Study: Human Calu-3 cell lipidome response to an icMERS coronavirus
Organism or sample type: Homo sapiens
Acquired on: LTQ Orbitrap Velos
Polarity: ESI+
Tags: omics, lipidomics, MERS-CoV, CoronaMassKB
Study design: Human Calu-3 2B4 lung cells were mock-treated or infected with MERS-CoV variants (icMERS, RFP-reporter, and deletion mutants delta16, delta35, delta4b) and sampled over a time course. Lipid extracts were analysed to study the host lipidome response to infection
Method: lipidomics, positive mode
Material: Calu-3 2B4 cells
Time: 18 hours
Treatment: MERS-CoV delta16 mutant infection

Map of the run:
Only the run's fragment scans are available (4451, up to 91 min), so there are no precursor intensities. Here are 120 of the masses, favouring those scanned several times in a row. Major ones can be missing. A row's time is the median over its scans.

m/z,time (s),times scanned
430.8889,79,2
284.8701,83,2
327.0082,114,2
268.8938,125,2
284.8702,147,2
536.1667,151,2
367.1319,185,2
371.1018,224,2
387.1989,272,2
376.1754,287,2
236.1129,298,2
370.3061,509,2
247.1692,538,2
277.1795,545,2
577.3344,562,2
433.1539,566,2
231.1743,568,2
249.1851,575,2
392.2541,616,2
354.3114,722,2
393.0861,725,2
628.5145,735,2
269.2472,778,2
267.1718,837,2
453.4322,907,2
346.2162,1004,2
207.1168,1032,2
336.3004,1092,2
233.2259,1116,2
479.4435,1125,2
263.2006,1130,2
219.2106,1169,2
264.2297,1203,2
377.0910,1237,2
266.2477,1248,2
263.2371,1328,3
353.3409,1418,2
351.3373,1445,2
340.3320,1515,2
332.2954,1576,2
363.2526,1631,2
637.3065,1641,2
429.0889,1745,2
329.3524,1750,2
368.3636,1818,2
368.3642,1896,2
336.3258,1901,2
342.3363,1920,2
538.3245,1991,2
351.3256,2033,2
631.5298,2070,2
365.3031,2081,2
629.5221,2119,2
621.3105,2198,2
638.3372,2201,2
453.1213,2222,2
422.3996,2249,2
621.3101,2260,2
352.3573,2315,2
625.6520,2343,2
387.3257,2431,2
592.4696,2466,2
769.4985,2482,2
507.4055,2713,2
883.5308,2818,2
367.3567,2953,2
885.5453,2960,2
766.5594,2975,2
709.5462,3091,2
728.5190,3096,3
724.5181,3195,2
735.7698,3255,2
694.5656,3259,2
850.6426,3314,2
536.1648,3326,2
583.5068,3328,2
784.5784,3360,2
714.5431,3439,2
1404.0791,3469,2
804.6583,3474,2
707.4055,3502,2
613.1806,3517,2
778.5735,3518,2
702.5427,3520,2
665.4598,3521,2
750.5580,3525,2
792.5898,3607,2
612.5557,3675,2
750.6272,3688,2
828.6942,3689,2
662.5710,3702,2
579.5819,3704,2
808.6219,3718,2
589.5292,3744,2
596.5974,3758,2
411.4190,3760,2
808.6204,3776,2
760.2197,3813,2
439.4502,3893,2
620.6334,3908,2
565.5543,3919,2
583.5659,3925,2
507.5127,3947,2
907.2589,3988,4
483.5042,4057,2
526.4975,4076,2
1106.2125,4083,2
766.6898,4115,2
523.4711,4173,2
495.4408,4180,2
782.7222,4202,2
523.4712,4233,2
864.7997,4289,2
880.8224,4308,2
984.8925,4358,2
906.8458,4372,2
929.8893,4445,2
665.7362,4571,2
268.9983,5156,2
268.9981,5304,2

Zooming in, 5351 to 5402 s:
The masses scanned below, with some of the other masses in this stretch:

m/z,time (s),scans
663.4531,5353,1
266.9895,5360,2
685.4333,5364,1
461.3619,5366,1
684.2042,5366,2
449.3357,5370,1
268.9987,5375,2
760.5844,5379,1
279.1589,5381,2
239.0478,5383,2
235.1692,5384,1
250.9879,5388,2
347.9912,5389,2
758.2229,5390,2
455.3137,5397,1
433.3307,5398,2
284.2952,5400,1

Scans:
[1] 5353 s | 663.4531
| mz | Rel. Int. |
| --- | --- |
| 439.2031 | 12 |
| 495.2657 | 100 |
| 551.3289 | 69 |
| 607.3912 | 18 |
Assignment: [M+H]+ of C42H63O4P; best candidate, uncertain: Tris(2,4-di-tert-butylphenyl)phosphate, CC(C)(C)c1ccc(OP(=O)(Oc2ccc(C(C)(C)C)cc2C(C)(C)C)Oc2ccc(C(C)(C)C)cc2C(C)(C)C)c(C(C)(C)C)c1. Estimated probability 0.54. Class: Organic phosphoric acids and derivatives.
Annotated peaks:
m/z 607.3912 C38H56O4P+ (C4H8 lost)
m/z 551.3289 C34H48O4P+
m/z 495.2657 C30H40O4P+
m/z 439.2031 C26H32O4P+
Possible structures for C42H63O4P [M+H]+ (probability):
Tris(2,4-di-tert-butylphenyl)phosphate, CC(C)(C)c1ccc(OP(=O)(Oc2ccc(C(C)(C)C)cc2C(C)(C)C)Oc2ccc(C(C)(C)C)cc2C(C)(C)C)c(C(C)(C)C)c1, p=54%
tris(3,5-ditert-butylphenyl) phosphate, CC(C)(C)c1cc(OP(=O)(Oc2cc(C(C)(C)C)cc(C(C)(C)C)c2)Oc2cc(C(C)(C)C)cc(C(C)(C)C)c2)cc(C(C)(C)C)c1, p=4%
not listed, p=42%

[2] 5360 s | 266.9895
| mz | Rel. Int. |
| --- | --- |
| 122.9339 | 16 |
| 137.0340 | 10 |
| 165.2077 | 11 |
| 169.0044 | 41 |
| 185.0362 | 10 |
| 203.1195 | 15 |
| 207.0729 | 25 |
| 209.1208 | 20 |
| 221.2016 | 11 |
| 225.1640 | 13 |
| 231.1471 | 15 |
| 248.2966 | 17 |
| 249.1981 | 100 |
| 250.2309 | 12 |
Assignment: Reads as inorganic or metal-containing ion. This scan alone may not settle the call. Estimated probability 0.78.

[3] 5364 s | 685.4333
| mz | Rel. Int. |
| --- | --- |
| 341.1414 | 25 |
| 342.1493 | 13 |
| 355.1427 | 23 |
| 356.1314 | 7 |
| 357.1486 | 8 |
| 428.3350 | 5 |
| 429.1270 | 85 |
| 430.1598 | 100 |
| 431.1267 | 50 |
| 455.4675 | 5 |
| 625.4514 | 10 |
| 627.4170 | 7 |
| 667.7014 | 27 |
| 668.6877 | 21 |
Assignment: The ion is C42H63NaO4P+. This ion alone may not settle the call.

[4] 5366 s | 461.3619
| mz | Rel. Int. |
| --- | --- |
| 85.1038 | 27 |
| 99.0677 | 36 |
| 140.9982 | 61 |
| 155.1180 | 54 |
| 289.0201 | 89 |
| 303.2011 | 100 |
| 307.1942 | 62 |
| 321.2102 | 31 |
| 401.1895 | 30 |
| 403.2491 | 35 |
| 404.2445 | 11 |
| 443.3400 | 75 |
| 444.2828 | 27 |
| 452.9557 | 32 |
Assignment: Ion formula probably C29H49O4+. This scan alone may not settle the call. Much of the strong signal is not assigned to this ion.

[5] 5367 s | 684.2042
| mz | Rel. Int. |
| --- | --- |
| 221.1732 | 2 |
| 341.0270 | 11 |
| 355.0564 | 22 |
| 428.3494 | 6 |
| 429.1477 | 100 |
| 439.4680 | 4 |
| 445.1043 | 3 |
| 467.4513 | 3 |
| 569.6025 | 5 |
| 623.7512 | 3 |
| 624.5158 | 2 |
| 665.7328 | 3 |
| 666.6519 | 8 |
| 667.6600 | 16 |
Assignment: Reads as siloxane background ion. This scan alone may not settle the call. Estimated probability 0.93.

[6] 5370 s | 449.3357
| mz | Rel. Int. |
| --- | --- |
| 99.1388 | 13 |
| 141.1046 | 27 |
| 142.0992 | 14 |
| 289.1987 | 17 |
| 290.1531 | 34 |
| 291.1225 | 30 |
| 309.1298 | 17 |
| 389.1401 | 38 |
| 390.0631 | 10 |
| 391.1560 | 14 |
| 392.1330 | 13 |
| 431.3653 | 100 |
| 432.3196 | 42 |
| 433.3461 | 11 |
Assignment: Ion formula probably C26H45N2O4+. This scan alone may not settle the call.

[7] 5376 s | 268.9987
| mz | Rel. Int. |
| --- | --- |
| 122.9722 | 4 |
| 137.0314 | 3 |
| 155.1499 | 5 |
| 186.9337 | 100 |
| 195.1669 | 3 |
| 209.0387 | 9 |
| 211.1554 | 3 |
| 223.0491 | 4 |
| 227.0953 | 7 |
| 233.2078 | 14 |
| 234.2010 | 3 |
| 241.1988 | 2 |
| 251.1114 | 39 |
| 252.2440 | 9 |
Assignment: Likely salt cluster ion: C6H9O6Na4+. This scan alone may not settle the call. Estimated probability 0.95.

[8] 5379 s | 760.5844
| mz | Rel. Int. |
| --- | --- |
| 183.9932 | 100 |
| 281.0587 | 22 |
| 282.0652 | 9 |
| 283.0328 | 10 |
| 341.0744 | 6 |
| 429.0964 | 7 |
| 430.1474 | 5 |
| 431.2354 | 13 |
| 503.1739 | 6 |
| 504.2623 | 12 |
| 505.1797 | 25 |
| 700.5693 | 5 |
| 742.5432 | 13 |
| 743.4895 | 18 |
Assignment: Ion formula probably C42H83NO8P+.

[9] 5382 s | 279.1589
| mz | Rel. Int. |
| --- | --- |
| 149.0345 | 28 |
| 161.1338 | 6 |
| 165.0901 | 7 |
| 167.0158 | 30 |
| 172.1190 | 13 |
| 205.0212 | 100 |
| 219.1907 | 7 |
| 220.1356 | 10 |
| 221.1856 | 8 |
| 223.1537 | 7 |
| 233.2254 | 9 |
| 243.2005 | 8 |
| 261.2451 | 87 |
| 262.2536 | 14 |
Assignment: The ion is C16H23O4+. This scan alone may not settle the call. Much of the strong signal is not assigned to this ion.

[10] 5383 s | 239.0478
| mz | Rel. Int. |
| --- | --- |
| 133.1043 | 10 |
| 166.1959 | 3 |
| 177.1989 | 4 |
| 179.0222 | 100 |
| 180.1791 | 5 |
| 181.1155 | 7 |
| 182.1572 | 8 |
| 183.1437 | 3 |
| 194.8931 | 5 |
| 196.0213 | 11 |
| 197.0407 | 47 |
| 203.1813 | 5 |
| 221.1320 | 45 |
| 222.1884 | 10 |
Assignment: Reads as inorganic or metal-containing ion. This scan alone may not settle the call. Estimated probability 0.77.

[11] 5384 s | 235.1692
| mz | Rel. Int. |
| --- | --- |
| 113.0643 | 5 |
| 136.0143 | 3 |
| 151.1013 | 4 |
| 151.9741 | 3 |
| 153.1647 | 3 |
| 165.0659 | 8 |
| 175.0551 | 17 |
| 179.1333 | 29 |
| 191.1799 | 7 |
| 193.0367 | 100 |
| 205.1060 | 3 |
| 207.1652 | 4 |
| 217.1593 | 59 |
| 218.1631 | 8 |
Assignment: Ion formula probably C15H23O2+. Much of the strong signal is not assigned to this ion.

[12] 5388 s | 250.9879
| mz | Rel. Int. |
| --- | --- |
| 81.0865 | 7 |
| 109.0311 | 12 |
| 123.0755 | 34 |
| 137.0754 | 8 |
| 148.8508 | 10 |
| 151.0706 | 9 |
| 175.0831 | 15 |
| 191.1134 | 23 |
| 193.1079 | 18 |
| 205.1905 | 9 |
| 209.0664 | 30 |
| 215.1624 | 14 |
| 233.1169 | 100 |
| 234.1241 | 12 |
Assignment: Reads as inorganic or metal-containing ion. This scan alone may not settle the call. Estimated probability 0.78.

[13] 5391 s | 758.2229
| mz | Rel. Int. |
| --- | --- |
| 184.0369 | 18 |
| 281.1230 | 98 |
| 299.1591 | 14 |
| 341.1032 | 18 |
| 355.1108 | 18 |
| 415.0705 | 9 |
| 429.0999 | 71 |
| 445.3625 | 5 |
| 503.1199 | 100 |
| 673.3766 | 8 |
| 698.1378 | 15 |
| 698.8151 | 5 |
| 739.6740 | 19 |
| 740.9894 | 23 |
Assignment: Reads as siloxane background ion. This scan alone may not settle the call. Estimated probability 0.93.

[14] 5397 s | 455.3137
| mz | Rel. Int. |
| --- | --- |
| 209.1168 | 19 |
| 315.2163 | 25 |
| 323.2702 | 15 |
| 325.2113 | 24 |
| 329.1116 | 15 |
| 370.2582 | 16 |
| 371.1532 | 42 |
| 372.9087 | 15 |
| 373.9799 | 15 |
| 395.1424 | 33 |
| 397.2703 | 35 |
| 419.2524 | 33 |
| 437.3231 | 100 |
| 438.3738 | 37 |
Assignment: Ion formula probably C27H44NaO4+. This scan alone may not settle the call.

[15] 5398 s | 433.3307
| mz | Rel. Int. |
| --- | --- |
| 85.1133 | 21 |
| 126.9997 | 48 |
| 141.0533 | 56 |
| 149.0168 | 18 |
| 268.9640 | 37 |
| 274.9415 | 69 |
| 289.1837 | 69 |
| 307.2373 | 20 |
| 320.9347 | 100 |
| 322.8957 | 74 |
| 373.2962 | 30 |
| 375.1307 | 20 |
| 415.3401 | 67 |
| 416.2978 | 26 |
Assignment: Ion formula probably C27H45O4+. This scan alone may not settle the call. Much of the strong signal is not assigned to this ion.

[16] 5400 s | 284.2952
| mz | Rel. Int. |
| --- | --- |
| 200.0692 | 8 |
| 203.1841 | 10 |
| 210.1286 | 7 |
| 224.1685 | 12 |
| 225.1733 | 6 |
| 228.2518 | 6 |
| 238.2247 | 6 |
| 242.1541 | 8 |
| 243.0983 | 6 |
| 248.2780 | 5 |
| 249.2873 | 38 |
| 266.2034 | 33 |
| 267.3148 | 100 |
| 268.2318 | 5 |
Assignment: Ion formula probably C18H38NO+.

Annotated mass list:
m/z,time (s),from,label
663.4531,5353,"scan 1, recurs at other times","tentatively Tris(2,4-di-tert-butylphenyl)phosphate, C42H63O4P [M+H]+, usually a lab contaminant (perhaps background, or a peak's tail)"
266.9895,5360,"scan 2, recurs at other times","probably an inorganic or metal-containing ion (perhaps background, or a peak's tail)"
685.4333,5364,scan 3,probably C42H63NaO4P+
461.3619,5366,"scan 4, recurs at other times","tentatively C29H49O4+ (the spectrum may be mixed) (perhaps background, or a peak's tail)"
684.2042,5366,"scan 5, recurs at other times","probably a siloxane background ion (perhaps background, or a peak's tail)"
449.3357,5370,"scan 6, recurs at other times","tentatively C26H45N2O4+ (perhaps background, or a peak's tail)"
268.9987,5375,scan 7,probably a salt cluster ion
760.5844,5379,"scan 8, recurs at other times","tentatively C42H83NO8P+ (perhaps background, or a peak's tail)"
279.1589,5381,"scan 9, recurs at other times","probably C16H23O4+ (the spectrum may be mixed) (perhaps background, or a peak's tail)"
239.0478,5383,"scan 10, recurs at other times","probably an inorganic or metal-containing ion (perhaps background, or a peak's tail)"
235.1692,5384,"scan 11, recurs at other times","tentatively C15H23O2+ (the spectrum may be mixed) (perhaps background, or a peak's tail)"
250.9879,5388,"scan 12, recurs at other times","probably an inorganic or metal-containing ion (perhaps background, or a peak's tail)"
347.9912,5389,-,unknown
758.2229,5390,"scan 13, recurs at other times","probably a siloxane background ion (perhaps background, or a peak's tail)"
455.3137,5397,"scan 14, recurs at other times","tentatively C27H44NaO4+ (perhaps background, or a peak's tail)"
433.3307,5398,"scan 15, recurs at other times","tentatively C27H45O4+ (the spectrum may be mixed) (perhaps background, or a peak's tail)"
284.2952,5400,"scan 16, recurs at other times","tentatively C18H38NO+ (perhaps background, or a peak's tail)"